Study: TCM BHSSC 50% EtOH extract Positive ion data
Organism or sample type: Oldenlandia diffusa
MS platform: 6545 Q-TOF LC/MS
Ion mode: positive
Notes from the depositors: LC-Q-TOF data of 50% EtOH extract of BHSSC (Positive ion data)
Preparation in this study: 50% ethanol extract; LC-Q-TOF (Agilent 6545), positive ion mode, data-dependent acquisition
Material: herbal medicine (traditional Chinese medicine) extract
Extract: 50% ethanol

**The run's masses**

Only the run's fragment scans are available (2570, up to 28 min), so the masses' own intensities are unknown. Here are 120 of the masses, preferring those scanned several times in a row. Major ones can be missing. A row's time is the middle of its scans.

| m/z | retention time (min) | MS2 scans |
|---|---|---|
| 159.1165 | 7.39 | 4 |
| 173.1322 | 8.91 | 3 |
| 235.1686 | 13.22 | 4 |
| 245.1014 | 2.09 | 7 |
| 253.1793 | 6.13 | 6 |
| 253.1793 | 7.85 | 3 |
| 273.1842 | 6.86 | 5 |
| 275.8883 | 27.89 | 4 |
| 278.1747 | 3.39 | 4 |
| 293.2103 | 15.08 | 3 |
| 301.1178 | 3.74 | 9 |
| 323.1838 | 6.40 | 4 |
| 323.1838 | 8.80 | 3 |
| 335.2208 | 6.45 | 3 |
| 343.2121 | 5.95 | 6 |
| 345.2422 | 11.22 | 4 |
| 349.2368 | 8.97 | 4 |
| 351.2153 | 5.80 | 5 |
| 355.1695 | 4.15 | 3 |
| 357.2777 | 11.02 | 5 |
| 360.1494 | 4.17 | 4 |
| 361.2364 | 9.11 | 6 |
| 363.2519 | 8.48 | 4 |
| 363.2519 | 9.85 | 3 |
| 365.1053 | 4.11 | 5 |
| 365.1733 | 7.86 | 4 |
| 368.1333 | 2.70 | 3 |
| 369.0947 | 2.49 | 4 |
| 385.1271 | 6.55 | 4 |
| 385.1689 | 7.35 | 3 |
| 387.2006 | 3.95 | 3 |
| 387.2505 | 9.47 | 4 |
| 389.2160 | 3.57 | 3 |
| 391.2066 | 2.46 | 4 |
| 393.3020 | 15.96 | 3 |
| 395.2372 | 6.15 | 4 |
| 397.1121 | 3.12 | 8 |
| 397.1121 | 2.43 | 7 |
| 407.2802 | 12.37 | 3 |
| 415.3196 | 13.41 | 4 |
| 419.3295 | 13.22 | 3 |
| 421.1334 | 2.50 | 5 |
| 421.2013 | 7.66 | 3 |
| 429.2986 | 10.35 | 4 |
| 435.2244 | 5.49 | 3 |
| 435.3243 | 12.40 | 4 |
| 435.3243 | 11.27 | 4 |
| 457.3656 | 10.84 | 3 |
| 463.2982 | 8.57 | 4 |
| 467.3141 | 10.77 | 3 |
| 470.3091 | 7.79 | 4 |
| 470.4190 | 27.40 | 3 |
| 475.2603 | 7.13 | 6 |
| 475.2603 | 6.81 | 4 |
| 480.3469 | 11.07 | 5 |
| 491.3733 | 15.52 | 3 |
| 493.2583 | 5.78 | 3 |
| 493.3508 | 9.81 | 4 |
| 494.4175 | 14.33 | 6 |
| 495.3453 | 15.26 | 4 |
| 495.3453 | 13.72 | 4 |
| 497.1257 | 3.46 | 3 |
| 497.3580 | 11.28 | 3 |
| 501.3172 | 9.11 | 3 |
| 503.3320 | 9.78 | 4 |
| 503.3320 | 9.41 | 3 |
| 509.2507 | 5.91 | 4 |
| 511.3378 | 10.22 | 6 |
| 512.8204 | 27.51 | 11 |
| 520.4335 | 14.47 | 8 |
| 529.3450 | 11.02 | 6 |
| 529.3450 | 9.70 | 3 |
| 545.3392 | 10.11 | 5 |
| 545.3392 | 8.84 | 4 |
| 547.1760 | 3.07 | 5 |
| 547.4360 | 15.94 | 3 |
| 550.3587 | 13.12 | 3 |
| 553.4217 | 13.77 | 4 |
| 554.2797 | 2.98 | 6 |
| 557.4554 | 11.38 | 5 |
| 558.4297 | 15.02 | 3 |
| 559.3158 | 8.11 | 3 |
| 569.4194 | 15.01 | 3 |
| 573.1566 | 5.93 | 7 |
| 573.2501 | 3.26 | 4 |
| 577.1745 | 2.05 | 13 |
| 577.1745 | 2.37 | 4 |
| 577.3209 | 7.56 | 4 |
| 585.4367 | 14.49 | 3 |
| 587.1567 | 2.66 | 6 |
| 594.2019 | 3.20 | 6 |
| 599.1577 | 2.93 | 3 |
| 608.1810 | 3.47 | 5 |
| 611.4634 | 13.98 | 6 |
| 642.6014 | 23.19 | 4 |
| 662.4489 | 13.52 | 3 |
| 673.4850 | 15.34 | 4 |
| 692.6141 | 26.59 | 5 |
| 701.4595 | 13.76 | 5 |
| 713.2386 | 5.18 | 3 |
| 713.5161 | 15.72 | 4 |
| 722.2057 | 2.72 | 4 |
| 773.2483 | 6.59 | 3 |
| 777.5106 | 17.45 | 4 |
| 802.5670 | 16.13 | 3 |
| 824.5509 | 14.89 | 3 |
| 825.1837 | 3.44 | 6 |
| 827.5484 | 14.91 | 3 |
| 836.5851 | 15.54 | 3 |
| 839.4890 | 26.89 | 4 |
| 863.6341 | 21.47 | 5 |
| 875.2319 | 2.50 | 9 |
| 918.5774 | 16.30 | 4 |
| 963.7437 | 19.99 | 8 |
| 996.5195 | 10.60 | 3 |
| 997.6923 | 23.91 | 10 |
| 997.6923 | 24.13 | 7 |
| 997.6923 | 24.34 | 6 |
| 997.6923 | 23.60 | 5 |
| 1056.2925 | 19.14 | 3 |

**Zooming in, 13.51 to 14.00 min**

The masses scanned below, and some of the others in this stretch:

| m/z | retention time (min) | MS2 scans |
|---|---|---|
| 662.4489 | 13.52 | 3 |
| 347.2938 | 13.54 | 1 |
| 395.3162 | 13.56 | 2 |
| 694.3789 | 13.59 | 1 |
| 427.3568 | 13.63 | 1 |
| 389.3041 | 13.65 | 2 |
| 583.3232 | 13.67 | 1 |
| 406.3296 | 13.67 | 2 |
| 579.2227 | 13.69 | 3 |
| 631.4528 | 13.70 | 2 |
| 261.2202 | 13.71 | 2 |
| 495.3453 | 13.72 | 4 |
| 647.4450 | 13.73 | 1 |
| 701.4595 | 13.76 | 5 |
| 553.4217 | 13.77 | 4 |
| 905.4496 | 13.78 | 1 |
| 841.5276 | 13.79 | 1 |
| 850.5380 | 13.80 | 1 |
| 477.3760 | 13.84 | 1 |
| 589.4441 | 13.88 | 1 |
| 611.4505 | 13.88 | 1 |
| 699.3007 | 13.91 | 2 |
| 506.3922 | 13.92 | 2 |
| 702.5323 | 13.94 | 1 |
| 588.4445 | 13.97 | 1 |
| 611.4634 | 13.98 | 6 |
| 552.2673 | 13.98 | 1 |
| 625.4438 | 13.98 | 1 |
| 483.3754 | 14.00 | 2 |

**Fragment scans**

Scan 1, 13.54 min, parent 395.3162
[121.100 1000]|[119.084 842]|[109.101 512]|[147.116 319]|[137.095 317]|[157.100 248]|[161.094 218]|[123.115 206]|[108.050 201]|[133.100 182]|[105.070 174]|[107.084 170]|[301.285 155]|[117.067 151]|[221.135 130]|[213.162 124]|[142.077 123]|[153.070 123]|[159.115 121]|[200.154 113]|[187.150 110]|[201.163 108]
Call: Ion C24H43O4+, likely [M+H]+ of C24H42O4; structure open.
Assigned peaks: 105.070 = C8H9+; 107.084 = C8H11+; 109.101 = C8H13+; 119.084 = C9H11+; 121.100 = C9H13+; 123.115 = C9H15+; 133.100 = C10H13+; 137.095 = C9H13O+; 147.116 = C11H15+; 153.070 = C12H9+; 157.100 = C12H13+; 159.115 = C12H15+; 161.094 = C11H13O+; 201.163 = C15H21+; 213.162 = C16H21+

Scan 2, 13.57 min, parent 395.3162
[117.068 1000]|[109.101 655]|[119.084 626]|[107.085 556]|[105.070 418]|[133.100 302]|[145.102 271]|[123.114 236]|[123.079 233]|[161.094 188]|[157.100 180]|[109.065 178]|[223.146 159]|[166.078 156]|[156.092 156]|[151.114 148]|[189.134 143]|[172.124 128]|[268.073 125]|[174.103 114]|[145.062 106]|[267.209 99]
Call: Ion C24H43O4+, likely [M+H]+ of C24H42O4; structure open. This scan alone may not settle the call.
Assigned peaks: 105.070 = C8H9+; 107.085 = C8H11+; 109.065 = C7H9O+; 109.101 = C8H13+; 119.084 = C9H11+; 123.079 = C8H11O+; 133.100 = C10H13+; 157.100 = C12H13+; 161.094 = C11H13O+

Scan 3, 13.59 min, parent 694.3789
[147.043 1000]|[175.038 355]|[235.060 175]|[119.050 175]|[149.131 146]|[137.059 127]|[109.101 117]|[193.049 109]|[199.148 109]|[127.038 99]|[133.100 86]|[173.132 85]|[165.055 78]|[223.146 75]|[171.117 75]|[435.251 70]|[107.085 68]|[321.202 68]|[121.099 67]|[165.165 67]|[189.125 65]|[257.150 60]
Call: Small ions: 173.132 C13H17+, 165.165 C12H21+, 133.100 C10H13+, 109.101 C8H13+. Formula: undetermined. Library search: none.

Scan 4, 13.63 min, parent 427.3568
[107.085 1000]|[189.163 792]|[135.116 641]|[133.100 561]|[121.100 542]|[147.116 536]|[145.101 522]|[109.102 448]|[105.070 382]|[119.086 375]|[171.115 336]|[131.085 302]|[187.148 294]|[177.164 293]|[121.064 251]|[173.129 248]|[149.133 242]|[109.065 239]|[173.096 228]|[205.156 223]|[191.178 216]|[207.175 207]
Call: Ion formula probably C29H47O2+.
Assigned peaks: 105.070 = C8H9+; 107.085 = C8H11+; 109.065 = C7H9O+; 109.102 = C8H13+; 119.086 = C9H11+; 121.064 = C8H9O+; 121.100 = C9H13+; 131.085 = C10H11+; 133.100 = C10H13+; 135.116 = C10H15+; 145.101 = C11H13+; 147.116 = C11H15+; 149.133 = C11H17+; 173.096 = C12H13O+; 177.164 = C13H21+; 187.148 = C14H19+; 189.163 = C14H21+; 191.178 = C14H23+; 207.175 = C14H23O+

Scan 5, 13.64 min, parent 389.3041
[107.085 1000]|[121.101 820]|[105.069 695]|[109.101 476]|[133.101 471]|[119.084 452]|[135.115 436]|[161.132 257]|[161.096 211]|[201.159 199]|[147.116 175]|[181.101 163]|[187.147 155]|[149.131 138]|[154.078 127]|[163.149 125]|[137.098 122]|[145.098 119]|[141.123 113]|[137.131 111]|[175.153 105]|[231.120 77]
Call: Ion C25H41O3+, likely [M+H]+ of C25H40O3; structure open.
Assigned peaks: 105.069 = C8H9+; 107.085 = C8H11+; 109.101 = C8H13+; 119.084 = C9H11+; 121.101 = C9H13+; 133.101 = C10H13+; 135.115 = C10H15+; 137.131 = C10H17+; 147.116 = C11H15+; 149.131 = C11H17+; 161.096 = C11H13O+; 161.132 = C12H17+; 181.101 = C14H13+; 187.147 = C14H19+

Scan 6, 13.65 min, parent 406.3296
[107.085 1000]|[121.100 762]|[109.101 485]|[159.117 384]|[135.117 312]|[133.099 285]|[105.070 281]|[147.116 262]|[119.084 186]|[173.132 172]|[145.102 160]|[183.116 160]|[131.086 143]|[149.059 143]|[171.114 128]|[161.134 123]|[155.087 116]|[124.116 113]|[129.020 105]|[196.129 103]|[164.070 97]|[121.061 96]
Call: Appears at about the same time as scan 5, and the two masses fit one molecule, C25H40O3, as [M+H]+ there and [M+NH4]+ here. So this ion is probably C25H44NO3+.
Assigned peaks: 105.070 = C8H9+; 107.085 = C8H11+; 109.101 = C8H13+; 119.084 = C9H11+; 121.100 = C9H13+; 131.086 = C10H11+; 133.099 = C10H13+; 135.117 = C10H15+; 145.102 = C11H13+; 147.116 = C11H15+; 149.059 = C9H9O2+; 159.117 = C12H15+; 164.070 = C9H10NO2+; 173.132 = C13H17+; 183.116 = C14H15+

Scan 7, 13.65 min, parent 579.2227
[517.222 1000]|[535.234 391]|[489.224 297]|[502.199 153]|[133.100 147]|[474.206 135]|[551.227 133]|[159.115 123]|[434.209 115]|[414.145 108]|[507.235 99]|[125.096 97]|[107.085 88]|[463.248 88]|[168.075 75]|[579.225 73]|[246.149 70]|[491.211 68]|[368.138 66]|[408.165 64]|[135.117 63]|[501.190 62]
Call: Ion formula probably C33H31N4O6+.
Assigned peaks: 107.085 = C8H11+; 125.096 = C8H13O+; 133.100 = C10H13+; 135.117 = C10H15+; 168.075 = C7H10N3O2+; 246.149 = C15H20NO2+; 368.138 = C23H18N3O2+; 463.248 = C30H31N4O+; 474.206 = C32H28NO3+; 501.190 = C31H25N4O3+ loss of C2H6O3; 507.235 = C31H31N4O3+ loss of C2O3; 517.222 = C32H29N4O3+ loss of CH2O3; 535.234 = C32H31N4O4+ loss of CO2; 551.227 = C32H31N4O5+ loss of CO; 579.225 = C33H31N4O6+ precursor

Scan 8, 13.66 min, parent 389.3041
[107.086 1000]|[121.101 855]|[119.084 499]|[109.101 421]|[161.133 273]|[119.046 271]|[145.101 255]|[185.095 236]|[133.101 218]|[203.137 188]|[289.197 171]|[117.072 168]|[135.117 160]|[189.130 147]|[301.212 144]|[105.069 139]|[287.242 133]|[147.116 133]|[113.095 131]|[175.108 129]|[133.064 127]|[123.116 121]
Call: Ion formula probably C25H41O3+.
Assigned peaks: 105.069 = C8H9+; 107.086 = C8H11+; 109.101 = C8H13+; 113.095 = C7H13O+; 119.084 = C9H11+; 121.101 = C9H13+; 123.116 = C9H15+; 133.064 = C9H9O+; 133.101 = C10H13+; 135.117 = C10H15+; 145.101 = C11H13+; 147.116 = C11H15+; 185.095 = C13H13O+

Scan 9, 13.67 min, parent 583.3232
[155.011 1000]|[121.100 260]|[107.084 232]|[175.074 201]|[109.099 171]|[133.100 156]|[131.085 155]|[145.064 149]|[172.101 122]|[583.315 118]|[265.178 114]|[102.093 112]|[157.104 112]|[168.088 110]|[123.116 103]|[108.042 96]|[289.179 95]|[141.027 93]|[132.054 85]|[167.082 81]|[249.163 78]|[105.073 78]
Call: Small ions: 131.085 C10H11+, 123.116 C9H15+. Formula: undetermined. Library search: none.

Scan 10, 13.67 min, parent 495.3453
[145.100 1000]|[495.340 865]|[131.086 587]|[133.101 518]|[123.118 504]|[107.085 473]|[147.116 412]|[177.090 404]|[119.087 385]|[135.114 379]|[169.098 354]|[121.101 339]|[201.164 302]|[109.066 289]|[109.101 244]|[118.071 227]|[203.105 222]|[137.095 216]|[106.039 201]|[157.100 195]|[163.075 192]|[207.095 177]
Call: Small ions: 147.116 C11H15+, 133.101 C10H13+, 131.086 C10H11+, 121.101 C9H13+, 109.101 C8H13+, 109.066 C7H9O+. Formula: undetermined. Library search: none. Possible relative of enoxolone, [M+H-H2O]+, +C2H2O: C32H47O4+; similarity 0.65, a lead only.

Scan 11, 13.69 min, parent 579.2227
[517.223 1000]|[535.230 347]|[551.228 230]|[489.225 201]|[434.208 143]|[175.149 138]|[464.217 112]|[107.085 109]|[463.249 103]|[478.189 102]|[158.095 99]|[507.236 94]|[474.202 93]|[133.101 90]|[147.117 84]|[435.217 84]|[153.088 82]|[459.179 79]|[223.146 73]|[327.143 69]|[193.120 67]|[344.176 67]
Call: Mass differences fit CO to 551.228, CO2 to 535.230. Small ions: 147.117 C11H15+, 133.101 C10H13+, 107.085 C8H11+. Formula: undetermined. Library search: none.

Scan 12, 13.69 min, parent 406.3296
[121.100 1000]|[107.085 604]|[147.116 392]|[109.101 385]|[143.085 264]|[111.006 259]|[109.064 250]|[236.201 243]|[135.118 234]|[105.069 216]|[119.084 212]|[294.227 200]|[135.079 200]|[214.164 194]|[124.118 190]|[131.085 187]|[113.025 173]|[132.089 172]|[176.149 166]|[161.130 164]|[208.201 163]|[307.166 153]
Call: Elutes with scan 5, and together they fit one molecule, C25H40O3, as [M+H]+ there and [M+NH4]+ here. So this ion is probably C25H44NO3+.
Assigned peaks: 105.069 = C8H9+; 107.085 = C8H11+; 109.064 = C7H9O+; 109.101 = C8H13+; 111.006 = C5H3O3+; 119.084 = C9H11+; 121.100 = C9H13+; 131.085 = C10H11+; 135.079 = C9H11O+; 143.085 = C11H11+; 147.116 = C11H15+; 236.201 = C15H26NO+

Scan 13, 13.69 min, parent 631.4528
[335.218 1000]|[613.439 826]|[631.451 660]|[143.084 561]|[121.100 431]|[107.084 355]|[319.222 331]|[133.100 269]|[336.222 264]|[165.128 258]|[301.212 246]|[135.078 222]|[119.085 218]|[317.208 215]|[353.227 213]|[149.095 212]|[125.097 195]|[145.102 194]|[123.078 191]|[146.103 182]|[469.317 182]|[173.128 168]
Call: Mass differences fit H2O to 613.439. Small ions: 133.100 C10H13+. Formula: undetermined. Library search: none.

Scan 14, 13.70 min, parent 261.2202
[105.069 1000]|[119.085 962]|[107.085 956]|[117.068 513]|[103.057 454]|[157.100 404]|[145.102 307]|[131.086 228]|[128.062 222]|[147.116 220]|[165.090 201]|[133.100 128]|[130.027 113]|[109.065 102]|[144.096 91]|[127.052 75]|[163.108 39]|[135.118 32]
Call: The ion is C18H29O+.
Assigned peaks: 105.069 = C8H9+; 107.085 = C8H11+; 109.065 = C7H9O+; 119.085 = C9H11+; 131.086 = C10H11+; 133.100 = C10H13+; 145.102 = C11H13+; 147.116 = C11H15+

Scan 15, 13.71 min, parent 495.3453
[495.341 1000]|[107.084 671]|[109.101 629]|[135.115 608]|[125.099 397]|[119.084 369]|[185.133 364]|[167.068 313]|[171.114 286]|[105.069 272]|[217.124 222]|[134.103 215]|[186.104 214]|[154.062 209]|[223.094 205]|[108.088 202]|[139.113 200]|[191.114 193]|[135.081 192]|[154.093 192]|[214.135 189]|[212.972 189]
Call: Small ions: 135.081 C9H11O+, 109.101 C8H13+. Formula: undetermined. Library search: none.

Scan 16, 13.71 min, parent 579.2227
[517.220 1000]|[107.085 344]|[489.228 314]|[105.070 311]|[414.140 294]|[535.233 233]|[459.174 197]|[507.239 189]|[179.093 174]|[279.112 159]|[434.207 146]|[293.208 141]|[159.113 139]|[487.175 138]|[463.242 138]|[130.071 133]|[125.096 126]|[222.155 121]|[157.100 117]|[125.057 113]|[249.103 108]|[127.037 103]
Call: Mass differences fit CO2 to 535.233. Small ions: 107.085 C8H11+, 105.070 C8H9+. Formula: undetermined. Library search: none.

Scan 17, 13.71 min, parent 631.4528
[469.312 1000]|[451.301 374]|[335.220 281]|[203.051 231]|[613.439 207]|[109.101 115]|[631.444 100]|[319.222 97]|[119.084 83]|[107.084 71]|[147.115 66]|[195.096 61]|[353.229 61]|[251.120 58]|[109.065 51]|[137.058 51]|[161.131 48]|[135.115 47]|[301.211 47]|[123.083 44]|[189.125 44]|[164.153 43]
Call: Mass differences fit H2O to 613.439. Small ions: 109.101 C8H13+. Formula: undetermined. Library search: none.

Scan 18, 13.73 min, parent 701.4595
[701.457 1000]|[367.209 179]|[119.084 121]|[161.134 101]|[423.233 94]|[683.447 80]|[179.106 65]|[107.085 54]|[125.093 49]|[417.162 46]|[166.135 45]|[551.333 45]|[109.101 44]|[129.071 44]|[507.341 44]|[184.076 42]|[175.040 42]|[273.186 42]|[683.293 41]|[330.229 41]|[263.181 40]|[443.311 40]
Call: Mass differences fit H2O to 683.447. Small ions: 109.101 C8H13+, 107.085 C8H11+. Formula candidates: C43H59F2N4O2+, score 0.19. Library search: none.

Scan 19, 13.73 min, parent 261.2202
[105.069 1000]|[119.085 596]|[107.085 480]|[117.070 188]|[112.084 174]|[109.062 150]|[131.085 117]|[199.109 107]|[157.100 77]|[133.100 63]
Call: The ion is C18H29O+.
Assigned peaks: 105.069 = C8H9+; 107.085 = C8H11+; 117.070 = C9H9+; 119.085 = C9H11+; 131.085 = C10H11+; 133.100 = C10H13+

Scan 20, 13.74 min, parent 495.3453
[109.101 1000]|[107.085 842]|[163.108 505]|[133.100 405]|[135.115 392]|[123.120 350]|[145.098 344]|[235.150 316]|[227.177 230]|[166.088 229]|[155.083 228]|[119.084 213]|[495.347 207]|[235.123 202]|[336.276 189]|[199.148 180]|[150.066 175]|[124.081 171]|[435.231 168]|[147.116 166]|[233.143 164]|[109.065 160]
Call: Small ions: 133.100 C10H13+, 109.101 C8H13+, 109.065 C7H9O+, 107.085 C8H11+. Formula: undetermined. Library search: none.

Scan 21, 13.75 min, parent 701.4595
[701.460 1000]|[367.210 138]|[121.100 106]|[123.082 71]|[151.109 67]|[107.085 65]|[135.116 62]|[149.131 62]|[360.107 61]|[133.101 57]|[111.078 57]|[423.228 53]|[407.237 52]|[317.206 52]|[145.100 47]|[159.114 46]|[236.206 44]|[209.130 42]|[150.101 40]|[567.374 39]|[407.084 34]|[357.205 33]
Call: Small ions: 133.101 C10H13+, 107.085 C8H11+. Formula candidates: C43H59F2N4O2+, score 0.20. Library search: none.

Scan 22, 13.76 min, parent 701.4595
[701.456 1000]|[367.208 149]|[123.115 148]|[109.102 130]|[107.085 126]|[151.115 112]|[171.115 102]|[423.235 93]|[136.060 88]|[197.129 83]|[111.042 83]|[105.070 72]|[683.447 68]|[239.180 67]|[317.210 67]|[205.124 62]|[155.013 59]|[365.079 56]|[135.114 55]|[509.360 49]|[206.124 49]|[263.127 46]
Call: Mass differences fit H2O to 683.447. Small ions: 109.102 C8H13+, 105.070 C8H9+. Formula: undetermined. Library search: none.

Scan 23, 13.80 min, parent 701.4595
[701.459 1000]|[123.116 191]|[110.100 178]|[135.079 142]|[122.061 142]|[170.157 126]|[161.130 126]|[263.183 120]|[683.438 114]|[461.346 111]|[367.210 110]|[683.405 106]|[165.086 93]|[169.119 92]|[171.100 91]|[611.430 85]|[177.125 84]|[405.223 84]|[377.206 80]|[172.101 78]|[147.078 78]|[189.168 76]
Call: Small ions: 122.061 C7H8NO+. Formula: undetermined. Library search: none.

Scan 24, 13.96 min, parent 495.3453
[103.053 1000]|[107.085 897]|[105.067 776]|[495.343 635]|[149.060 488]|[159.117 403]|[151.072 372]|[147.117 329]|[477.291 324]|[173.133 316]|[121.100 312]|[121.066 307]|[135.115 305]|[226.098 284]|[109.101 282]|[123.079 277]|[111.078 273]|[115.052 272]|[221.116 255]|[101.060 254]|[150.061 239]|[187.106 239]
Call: Ion formula probably C30H48NaO4+. This ion alone may not settle the call.
Assigned peaks: 101.060 = C5H9O2+; 103.053 = C8H7+; 107.085 = C8H11+; 109.101 = C8H13+; 111.078 = C5H12NaO+; 121.066 = C8H9O+; 121.100 = C9H13+; 147.117 = C11H15+; 149.060 = C9H9O2+; 151.072 = C7H12NaO2+; 159.117 = C12H15+; 173.133 = C13H17+; 495.343 = C30H48NaO4+ precursor

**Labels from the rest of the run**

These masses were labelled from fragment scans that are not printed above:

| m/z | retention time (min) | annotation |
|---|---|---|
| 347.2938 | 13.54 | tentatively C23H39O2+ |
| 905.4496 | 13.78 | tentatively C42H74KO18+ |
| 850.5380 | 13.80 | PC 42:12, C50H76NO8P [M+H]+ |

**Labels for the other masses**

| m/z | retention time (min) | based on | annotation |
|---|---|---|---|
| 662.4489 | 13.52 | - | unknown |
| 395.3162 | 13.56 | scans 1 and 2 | probably C24H42O4 [M+H]+ |
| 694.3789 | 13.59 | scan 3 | unknown |
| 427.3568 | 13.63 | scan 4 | tentatively C29H47O2+ |
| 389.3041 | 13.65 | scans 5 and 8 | probably C25H40O3 [M+H]+ |
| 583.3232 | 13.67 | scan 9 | unknown |
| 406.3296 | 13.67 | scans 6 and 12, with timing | probably [M+NH4]+ of the molecule that gives 389.3041 (C25H40O3) |
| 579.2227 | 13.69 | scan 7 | tentatively C33H31N4O6+ |
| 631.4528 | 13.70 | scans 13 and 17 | unknown |
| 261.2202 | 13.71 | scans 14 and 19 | C18H29O+ |
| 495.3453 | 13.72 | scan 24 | tentatively C30H48NaO4+ |
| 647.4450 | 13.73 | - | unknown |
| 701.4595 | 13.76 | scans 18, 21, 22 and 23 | unknown |
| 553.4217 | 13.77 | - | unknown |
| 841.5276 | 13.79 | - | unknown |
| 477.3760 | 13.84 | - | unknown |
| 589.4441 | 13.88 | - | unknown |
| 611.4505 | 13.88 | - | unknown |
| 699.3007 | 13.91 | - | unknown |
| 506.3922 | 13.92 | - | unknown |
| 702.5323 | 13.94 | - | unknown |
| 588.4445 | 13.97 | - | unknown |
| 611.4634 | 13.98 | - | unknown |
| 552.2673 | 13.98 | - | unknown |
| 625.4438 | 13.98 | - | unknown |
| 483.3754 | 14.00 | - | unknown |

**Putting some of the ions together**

- At 13.65 min, 2 masses probably come from one molecule, C25H40O3: 389.3041 [M+H]+ and 406.3296 [M+NH4]+.